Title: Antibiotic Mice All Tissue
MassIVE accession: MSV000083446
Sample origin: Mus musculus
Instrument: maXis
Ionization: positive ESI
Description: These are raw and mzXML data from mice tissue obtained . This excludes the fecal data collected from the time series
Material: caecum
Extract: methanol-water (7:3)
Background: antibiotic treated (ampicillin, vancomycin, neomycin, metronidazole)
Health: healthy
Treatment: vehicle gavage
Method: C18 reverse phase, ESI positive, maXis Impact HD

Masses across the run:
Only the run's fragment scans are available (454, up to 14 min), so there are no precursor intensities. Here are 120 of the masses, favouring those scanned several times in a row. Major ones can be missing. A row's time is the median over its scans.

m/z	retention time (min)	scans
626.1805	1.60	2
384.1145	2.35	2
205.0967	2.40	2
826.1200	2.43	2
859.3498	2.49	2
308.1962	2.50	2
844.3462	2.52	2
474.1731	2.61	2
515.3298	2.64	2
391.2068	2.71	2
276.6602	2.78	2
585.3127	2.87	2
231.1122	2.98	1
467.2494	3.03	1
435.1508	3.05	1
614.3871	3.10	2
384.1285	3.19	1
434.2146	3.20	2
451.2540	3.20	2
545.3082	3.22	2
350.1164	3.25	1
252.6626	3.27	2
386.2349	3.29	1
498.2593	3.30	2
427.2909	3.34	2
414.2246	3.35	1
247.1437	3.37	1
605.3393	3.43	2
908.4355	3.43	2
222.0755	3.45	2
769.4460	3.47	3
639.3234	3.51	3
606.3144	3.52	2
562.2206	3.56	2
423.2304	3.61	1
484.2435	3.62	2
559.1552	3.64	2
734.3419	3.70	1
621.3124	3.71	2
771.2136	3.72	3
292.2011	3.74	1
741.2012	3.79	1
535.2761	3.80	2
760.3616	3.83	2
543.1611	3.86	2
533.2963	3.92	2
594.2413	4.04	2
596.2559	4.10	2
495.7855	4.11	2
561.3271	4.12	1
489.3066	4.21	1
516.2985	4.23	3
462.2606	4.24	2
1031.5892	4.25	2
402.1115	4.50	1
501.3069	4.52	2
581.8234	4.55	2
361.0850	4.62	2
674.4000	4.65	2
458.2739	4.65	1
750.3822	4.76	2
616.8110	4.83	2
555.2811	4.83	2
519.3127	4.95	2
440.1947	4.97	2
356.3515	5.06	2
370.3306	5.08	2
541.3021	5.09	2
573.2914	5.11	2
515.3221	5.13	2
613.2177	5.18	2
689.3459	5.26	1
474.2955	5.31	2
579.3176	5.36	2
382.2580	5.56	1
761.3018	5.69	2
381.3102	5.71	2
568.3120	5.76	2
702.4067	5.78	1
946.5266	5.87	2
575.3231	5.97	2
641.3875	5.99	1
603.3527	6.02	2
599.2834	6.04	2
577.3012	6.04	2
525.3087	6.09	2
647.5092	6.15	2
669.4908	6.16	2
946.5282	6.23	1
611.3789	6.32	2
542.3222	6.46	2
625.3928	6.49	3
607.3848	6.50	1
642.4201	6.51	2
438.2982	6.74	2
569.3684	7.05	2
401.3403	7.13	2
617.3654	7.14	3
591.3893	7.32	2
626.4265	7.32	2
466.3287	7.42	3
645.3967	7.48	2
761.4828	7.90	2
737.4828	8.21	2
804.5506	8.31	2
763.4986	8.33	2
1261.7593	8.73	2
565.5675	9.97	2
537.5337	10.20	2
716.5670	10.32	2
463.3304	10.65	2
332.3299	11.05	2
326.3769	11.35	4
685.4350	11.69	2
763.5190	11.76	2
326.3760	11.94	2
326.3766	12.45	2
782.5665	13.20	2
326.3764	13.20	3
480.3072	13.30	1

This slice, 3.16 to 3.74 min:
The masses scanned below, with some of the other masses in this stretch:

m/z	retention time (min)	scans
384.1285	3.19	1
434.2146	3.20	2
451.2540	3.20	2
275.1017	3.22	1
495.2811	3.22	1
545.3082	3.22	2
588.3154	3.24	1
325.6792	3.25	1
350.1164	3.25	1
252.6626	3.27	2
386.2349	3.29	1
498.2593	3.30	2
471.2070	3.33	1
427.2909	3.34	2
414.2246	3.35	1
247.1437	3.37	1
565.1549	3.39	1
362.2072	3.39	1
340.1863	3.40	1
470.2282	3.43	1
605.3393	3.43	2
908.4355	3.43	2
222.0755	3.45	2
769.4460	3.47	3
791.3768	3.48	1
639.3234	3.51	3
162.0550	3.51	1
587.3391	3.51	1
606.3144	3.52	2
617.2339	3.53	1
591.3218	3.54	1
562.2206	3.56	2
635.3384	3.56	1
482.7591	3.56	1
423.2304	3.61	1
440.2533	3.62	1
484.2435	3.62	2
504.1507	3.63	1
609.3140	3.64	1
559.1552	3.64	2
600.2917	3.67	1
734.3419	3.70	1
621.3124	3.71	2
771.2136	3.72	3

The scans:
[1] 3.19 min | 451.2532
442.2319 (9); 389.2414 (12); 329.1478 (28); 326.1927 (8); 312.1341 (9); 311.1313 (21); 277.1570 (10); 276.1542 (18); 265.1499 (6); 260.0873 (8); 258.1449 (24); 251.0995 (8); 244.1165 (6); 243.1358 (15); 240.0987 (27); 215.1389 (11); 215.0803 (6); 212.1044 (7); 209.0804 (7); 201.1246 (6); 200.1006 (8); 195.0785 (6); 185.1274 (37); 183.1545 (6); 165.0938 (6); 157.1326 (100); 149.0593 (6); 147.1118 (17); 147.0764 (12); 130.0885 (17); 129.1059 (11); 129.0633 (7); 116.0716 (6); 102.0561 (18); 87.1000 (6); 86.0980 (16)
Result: Tentative composition C20H36N4NaO6+. Another ion of the same compound would help confirm this.
Assigned peaks:
m/z 129.0633 C3H10N2NaO2+
m/z 147.0764 C5H11N2O3+
m/z 147.1118 C6H15N2O2+
m/z 149.0593 C9H9O2+
m/z 157.1326 C8H17N2O+
m/z 185.1274 C9H17N2O2+
m/z 200.1006 C6H15N3NaO3+
m/z 201.1246 C12H18NaO+
m/z 212.1044 C12H15NNaO+
m/z 311.1313 C11H20N4NaO5+
m/z 326.1927 C15H29NNaO5+

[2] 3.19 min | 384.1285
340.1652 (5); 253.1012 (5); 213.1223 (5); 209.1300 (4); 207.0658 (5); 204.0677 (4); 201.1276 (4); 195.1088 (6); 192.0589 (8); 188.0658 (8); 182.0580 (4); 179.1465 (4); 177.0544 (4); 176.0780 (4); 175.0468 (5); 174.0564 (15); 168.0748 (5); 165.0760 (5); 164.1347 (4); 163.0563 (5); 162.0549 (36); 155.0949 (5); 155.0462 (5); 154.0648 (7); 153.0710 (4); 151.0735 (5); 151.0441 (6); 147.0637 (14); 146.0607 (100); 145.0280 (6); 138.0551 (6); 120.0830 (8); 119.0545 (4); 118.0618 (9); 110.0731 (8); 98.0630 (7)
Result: Tentative composition C17H22NO9+. A better scan would help confirm this.
Assigned peaks:
m/z 138.0551 C7H8NO2+
m/z 145.0280 C9H5O2+
m/z 146.0607 C9H8NO+
m/z 154.0648 C11H8N+
m/z 162.0549 C9H8NO2+
m/z 165.0760 C6H13O5+
m/z 177.0544 C10H9O3+
m/z 201.1276 C14H17O+
m/z 207.0658 C11H11O4+

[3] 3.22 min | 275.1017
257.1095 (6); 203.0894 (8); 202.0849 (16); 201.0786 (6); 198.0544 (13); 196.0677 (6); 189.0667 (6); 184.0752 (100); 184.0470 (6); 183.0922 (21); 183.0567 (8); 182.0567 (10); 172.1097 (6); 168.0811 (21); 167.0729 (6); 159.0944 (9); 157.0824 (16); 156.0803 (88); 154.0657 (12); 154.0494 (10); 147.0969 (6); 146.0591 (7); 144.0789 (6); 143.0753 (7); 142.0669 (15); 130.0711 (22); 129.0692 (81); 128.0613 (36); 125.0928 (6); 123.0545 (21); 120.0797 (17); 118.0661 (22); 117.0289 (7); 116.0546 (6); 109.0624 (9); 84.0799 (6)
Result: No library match. Formula candidates: C14H15N2O4+ 0.71. The first would be C14H14N2O4 as [M+H]+. Under C14H15N2O4+: peaks explained: 202.0849 C12H12NO2+, 198.0544 C12H8NO2+, 189.0667 C10H9N2O2+, 184.0752 C12H10NO+, 183.0922 C12H11N2+, 168.0811 C12H10N+, 156.0803 C11H10N+, 154.0657 C11H8N+, 154.0494 C7H8NO3+, 146.0591 C9H8NO+, 129.0692 C10H9+, 123.0545 C6H7N2O+, 120.0797 C8H10N+, 117.0289 C3H5N2O3+, 84.0799 C5H10N+.

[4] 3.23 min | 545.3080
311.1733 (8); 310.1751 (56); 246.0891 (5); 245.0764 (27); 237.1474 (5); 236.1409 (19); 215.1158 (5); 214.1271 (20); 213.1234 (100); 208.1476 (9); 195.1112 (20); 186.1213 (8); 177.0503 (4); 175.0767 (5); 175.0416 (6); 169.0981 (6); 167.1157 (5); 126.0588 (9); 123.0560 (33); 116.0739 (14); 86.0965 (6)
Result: Likely formula C27H40N6O6 ([M+H]+, ion C27H41N6O6+).
Assigned peaks:
m/z 86.0965 C5H12N+
m/z 123.0560 C6H7N2O+
m/z 169.0981 C8H13N2O2+
m/z 213.1234 C10H17N2O3+
m/z 236.1409 C14H20O3+•
m/z 237.1474 C14H21O3+
m/z 310.1751 C15H24N3O4+

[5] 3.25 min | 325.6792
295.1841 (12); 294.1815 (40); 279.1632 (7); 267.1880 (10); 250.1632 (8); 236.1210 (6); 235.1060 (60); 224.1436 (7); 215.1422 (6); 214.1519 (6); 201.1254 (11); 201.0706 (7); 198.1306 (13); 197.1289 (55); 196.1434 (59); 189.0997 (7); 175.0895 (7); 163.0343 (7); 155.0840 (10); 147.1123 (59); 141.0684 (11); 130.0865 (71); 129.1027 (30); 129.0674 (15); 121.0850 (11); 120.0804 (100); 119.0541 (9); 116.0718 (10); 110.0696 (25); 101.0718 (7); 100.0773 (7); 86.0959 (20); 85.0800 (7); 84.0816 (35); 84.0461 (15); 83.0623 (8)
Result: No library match. No confident formula. By mass alone: 120.0804 C8H10N+, 101.0718 C4H9N2O+, 86.0959 C5H12N+, 84.0816 C5H10N+. Possible markers: 120.0804 (phenylalanine immonium), 86.0959 (leucine or isoleucine immonium), 84.0816 (lysine or pipecolate immonium).

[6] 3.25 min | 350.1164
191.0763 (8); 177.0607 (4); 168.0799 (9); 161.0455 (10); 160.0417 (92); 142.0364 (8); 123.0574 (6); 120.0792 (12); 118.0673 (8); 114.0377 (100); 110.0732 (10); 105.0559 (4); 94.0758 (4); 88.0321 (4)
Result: Likely formula C16H19N3O4S ([M+H]+, ion C16H20N3O4S+).
Assigned peaks:
m/z 114.0377 C5H8NS+
m/z 118.0673 C5H12NS+
m/z 123.0574 C3H11N2OS+
m/z 160.0417 C6H10NO2S+

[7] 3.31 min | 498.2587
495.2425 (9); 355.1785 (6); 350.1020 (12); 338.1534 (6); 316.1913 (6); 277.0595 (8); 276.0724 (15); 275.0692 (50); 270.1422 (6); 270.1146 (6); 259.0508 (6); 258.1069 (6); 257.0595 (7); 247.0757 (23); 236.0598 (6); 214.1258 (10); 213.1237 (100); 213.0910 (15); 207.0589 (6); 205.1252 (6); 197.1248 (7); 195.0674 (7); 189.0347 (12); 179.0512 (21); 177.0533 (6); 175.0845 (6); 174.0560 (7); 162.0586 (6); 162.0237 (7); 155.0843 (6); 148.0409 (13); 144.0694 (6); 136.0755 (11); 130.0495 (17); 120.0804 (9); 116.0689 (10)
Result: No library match. No confident formula. By mass alone: 130.0495 C5H8NO3+, 120.0804 C8H10N+.

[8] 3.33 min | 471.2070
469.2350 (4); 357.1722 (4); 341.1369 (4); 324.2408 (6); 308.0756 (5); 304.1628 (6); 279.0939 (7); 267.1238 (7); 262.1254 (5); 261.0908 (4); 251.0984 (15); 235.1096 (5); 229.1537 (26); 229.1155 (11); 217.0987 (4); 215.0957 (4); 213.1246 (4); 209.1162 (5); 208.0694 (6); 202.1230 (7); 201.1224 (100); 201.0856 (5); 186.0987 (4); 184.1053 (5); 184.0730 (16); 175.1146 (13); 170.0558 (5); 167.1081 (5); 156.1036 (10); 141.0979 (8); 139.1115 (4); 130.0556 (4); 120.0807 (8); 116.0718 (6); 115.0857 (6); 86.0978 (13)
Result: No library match. No confident formula. By mass alone: 120.0807 C8H10N+, 115.0857 C5H11N2O+.

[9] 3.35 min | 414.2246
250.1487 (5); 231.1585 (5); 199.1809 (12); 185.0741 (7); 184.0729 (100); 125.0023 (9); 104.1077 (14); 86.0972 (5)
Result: Tentatively the lipid LPC 9:0;O (C17H36NO8P, [M+H]+). A better scan would help confirm this.
Assigned peaks:
m/z 86.0972 C5H12N+
m/z 104.1077 C5H14NO+
m/z 184.0729 C5H15NO4P+
m/z 231.1585 C12H23O4+

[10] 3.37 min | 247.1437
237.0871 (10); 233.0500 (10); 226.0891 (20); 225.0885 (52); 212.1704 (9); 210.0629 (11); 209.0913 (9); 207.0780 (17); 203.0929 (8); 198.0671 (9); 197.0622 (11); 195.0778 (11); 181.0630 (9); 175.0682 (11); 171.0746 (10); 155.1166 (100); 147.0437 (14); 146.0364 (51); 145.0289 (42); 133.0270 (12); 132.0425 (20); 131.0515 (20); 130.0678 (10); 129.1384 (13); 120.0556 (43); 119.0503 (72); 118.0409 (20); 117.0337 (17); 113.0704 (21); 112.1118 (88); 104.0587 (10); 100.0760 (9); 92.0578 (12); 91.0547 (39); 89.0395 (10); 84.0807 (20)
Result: Tentative composition C14H19N2O2+.
Assigned peaks:
m/z 84.0807 C5H10N+
m/z 89.0395 C7H5+
m/z 91.0547 C7H7+
m/z 100.0760 C5H10NO+
m/z 112.1118 C7H14N+
m/z 113.0704 C5H9N2O+
m/z 117.0337 C8H5O+
m/z 118.0409 C8H6O+•
m/z 120.0556 C8H8O+•
m/z 133.0270 C8H5O2+
m/z 145.0289 C9H5O2+
m/z 146.0364 C9H6O2+•
m/z 147.0437 C9H7O2+
m/z 155.1166 C8H15N2O+ (loss of C6H4O)

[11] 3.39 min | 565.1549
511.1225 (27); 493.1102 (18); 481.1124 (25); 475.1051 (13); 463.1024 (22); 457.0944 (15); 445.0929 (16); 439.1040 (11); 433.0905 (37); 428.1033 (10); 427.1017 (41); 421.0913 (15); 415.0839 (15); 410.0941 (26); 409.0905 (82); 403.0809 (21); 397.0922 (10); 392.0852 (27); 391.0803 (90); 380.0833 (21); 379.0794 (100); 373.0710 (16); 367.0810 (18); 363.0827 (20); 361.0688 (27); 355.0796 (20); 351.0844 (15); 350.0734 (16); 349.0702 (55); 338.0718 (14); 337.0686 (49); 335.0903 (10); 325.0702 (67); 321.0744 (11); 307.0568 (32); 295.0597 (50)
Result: Ion formula C26H29O14+; adduct and structure open.

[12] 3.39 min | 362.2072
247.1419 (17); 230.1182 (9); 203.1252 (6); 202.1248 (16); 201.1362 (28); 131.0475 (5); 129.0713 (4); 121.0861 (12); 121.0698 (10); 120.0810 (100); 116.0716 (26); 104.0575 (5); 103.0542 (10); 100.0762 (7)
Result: Tentatively Val-Phe-Pro, CC(C)C(N)C(=O)NC(Cc1ccccc1)C(=O)N1CCCC1C(=O)O or a related isomer (C19H27N3O4, [M+H]+). Likely class: Carboxylic acids and derivatives.
Assigned peaks:
m/z 100.0762 C5H10NO+
m/z 103.0542 C8H7+
m/z 116.0716 C5H10NO2+
m/z 120.0810 C8H10N+
m/z 230.1182 C14H16NO2+
m/z 247.1419 C14H19N2O2+
Ranked candidates for C19H27N3O4 [M+H]+:
7% Val-Phe-Pro, CC(C)C(N)C(=O)NC(Cc1ccccc1)C(=O)N1CCCC1C(=O)O
5% Phe-Val-Pro, CC(C)C(NC(=O)C(N)Cc1ccccc1)C(=O)N1CCCC1C(=O)O
88% not listed

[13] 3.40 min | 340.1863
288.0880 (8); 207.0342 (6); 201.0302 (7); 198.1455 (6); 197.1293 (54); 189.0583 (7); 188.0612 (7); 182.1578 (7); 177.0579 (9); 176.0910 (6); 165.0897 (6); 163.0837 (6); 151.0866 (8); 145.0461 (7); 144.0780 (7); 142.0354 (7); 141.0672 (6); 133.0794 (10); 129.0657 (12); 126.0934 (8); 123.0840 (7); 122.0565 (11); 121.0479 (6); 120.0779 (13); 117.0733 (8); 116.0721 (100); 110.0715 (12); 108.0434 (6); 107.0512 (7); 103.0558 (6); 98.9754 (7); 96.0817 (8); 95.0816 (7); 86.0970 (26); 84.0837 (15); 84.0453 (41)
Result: Likely formula C16H25N3O5 ([M+H]+, ion C16H26N3O5+).
Assigned peaks:
m/z 84.0453 C4H6NO+
m/z 86.0970 C5H12N+
m/z 96.0817 C6H10N+
m/z 108.0434 C6H6NO+
m/z 110.0715 C5H8N3+
m/z 129.0657 C5H9N2O2+
m/z 151.0866 C8H11N2O+
m/z 165.0897 C10H13O2+
m/z 176.0910 C7H14NO4+
m/z 197.1293 C10H17N2O2+
Ranked candidates for C16H25N3O5 [M+H]+:
15% CCC(C)C(NC(=O)C1CCC(=O)N1)C(=O)N1CCCC1C(=O)O
14% CC(C)CC(NC(=O)C1CCC(=O)N1)C(=O)N1CCCC1C(=O)O
71% not listed

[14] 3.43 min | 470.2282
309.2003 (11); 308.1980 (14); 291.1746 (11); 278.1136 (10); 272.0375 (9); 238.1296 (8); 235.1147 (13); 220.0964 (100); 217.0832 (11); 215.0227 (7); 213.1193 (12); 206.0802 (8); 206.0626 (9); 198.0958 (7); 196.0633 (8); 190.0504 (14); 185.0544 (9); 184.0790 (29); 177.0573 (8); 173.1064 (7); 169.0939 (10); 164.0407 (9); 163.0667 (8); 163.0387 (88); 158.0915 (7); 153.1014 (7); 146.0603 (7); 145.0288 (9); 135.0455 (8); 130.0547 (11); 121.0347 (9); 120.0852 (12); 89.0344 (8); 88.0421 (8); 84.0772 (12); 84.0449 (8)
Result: Likely Di-caffeoyl-spermidine, O=C(C=Cc1ccc(O)c(O)c1)NCCCCNCCCNC(=O)C=Cc1ccc(O)c(O)c1 or a close isomer (C25H31N3O6, [M+H]+).
Assigned peaks:
m/z 84.0449 C4H6NO+
m/z 89.0344 C2H5N2O2+
m/z 145.0288 C9H5O2+
m/z 146.0603 C9H8NO+
m/z 153.1014 C8H13N2O+
m/z 158.0915 C6H12N3O2+
m/z 163.0387 C9H7O3+
m/z 173.1064 C11H13N2+
m/z 185.0544 C7H9N2O4+
m/z 190.0504 C10H8NO3+
m/z 198.0958 C6H16NO6+
m/z 206.0802 C11H12NO3+
m/z 217.0832 C11H11N3O2+•
m/z 220.0964 C12H14NO3+
m/z 238.1296 C9H20NO6+
m/z 278.1136 C13H16N3O4+
m/z 291.1746 C21H23O+
Ranked candidates for C25H31N3O6 [M+H]+:
34% Di-caffeoyl-spermidine, O=C(C=Cc1ccc(O)c(O)c1)NCCCCNCCCNC(=O)C=Cc1ccc(O)c(O)c1
6% NCCCCN(CCCNC(=O)C=Cc1ccc(O)c(O)c1)C(=O)C=Cc1ccc(O)c(O)c1
3% NCCCCNCCCN(C(=O)C=Cc1ccc(O)c(O)c1)C(=O)C=Cc1ccc(O)c(O)c1
57% not listed

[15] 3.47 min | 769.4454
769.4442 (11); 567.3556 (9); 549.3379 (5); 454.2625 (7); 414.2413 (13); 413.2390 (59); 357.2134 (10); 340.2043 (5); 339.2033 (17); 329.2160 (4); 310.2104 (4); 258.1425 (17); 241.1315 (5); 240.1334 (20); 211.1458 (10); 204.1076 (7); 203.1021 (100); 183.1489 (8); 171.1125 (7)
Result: Tentative composition C35H61N8O11+.
Assigned peaks:
m/z 171.1125 C8H15N2O2+
m/z 183.1489 C10H19N2O+
m/z 240.1334 C11H18N3O3+
m/z 769.4442 C35H61N8O11+ precursor

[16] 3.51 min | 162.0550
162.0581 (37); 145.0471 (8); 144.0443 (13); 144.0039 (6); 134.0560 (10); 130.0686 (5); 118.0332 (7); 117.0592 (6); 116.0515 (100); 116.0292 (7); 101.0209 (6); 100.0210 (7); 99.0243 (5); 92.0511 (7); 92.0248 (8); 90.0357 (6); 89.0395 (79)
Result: Tentative composition C9H8NO2+. Possibly formed in the source.

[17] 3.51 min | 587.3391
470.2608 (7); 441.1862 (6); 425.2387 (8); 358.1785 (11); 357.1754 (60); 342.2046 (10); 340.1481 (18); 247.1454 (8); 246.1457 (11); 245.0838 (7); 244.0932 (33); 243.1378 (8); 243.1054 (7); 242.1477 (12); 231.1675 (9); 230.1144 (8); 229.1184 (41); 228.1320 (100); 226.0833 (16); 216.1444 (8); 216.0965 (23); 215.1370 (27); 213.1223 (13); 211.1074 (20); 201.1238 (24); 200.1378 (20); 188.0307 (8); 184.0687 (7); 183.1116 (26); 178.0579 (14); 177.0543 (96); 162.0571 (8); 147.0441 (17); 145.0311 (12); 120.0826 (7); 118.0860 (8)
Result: Tentative composition C26H47N6O9+.
Assigned peaks:
m/z 118.0860 C5H12NO2+
m/z 147.0441 C9H7O2+
m/z 177.0543 C10H9O3+
m/z 183.1116 C9H15N2O2+
m/z 188.0307 C5H6N3O5+
m/z 201.1238 C9H17N2O3+
m/z 211.1074 C10H15N2O3+
m/z 213.1223 C10H17N2O3+
m/z 216.0965 C8H14N3O4+
m/z 216.1444 C8H18N5O2+
m/z 243.1378 C16H19O2+
m/z 244.0932 C9H14N3O5+
m/z 247.1454 C14H19N2O2+
m/z 357.1754 C15H25N4O6+
m/z 425.2387 C20H33N4O6+
m/z 441.1862 C20H29N2O9+
m/z 470.2608 C21H36N5O7+

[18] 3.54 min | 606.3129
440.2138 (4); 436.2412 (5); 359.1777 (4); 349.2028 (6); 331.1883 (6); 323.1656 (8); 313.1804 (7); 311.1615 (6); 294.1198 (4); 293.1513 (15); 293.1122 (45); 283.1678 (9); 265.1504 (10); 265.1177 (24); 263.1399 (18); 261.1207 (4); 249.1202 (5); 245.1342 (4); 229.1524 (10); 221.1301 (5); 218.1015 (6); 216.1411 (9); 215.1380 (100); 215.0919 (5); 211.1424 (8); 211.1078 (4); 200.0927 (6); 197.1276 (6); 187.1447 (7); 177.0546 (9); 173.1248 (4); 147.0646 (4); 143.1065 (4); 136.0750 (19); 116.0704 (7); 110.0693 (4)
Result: Likely formula C29H43N5O9 ([M+H]+, ion C29H44N5O9+). A better scan would help confirm this.
Assigned peaks:
m/z 116.0704 C5H10NO2+
m/z 136.0750 C8H10NO+
m/z 143.1065 C8H15O2+
m/z 147.0646 C6H11O4+
m/z 177.0546 C10H9O3+
m/z 187.1447 C9H19N2O2+
m/z 197.1276 C10H17N2O2+
m/z 211.1078 C10H15N2O3+
m/z 215.1380 C10H19N2O3+
m/z 263.1399 C14H19N2O3+
m/z 265.1177 C13H17N2O4+
m/z 265.1504 C9H21N4O5+
m/z 283.1678 C19H23O2+
m/z 293.1122 C14H17N2O5+
m/z 313.1804 C20H25O3+
Ranked candidates for C29H43N5O9 [M+H]+:
16% CC(C)C(NC(=O)C1CCCN1C(=O)C(NC(=O)C(CCC(=O)O)NC(=O)C(N)Cc1ccc(O)cc1)C(C)C)C(=O)O (in silico)
84% not listed

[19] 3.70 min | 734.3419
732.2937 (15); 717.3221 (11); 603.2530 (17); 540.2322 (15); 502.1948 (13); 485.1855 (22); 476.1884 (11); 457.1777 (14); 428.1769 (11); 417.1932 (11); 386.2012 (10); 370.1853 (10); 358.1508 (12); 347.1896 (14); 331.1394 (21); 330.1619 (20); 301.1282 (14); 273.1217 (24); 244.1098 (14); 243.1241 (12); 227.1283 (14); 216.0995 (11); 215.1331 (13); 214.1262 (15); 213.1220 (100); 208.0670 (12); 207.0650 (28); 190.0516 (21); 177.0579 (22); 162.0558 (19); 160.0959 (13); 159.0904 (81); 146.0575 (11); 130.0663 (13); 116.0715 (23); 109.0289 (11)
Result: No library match. Formula candidates: C43H48N3O8+ 0.10. By mass alone: 116.0715 C5H10NO2+, 109.0289 C6H5O2+.

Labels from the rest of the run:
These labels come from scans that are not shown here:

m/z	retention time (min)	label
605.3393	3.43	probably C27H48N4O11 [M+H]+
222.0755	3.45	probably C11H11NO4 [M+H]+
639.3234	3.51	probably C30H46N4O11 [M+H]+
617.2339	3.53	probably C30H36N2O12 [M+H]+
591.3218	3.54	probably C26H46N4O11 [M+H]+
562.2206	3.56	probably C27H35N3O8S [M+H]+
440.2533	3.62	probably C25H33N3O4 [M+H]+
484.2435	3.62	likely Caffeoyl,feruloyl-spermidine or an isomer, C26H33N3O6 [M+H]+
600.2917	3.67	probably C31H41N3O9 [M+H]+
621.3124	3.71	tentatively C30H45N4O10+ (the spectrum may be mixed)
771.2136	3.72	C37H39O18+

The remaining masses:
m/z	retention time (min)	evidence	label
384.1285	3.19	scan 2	tentatively C17H22NO9+
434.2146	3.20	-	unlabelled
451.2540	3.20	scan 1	tentatively C20H36N4NaO6+
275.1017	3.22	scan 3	unlabelled
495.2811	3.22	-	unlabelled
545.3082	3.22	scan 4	probably C27H40N6O6 [M+H]+
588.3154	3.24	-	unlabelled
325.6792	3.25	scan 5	unlabelled
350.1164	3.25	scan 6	probably C16H19N3O4S [M+H]+
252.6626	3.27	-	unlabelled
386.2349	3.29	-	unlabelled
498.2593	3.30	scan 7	unlabelled
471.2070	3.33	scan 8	unlabelled
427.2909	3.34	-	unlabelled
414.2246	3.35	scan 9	tentatively LPC 9:0;O, C17H36NO8P [M+H]+
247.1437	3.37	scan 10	tentatively C14H19N2O2+
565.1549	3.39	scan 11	probably C26H29O14+
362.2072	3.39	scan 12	tentatively Val-Phe-Pro or an isomer, C19H27N3O4 [M+H]+
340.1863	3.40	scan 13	probably C16H25N3O5 [M+H]+
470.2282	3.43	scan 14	likely Di-caffeoyl-spermidine or an isomer, C25H31N3O6 [M+H]+
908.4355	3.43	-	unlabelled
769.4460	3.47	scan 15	tentatively C35H61N8O11+
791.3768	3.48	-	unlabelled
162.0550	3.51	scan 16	tentatively C9H8NO2+
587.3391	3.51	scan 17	tentatively C26H47N6O9+
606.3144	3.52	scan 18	probably C29H43N5O9 [M+H]+
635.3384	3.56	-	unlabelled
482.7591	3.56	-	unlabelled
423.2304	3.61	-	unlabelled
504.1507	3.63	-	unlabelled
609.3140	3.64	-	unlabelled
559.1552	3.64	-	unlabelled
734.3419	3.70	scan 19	unlabelled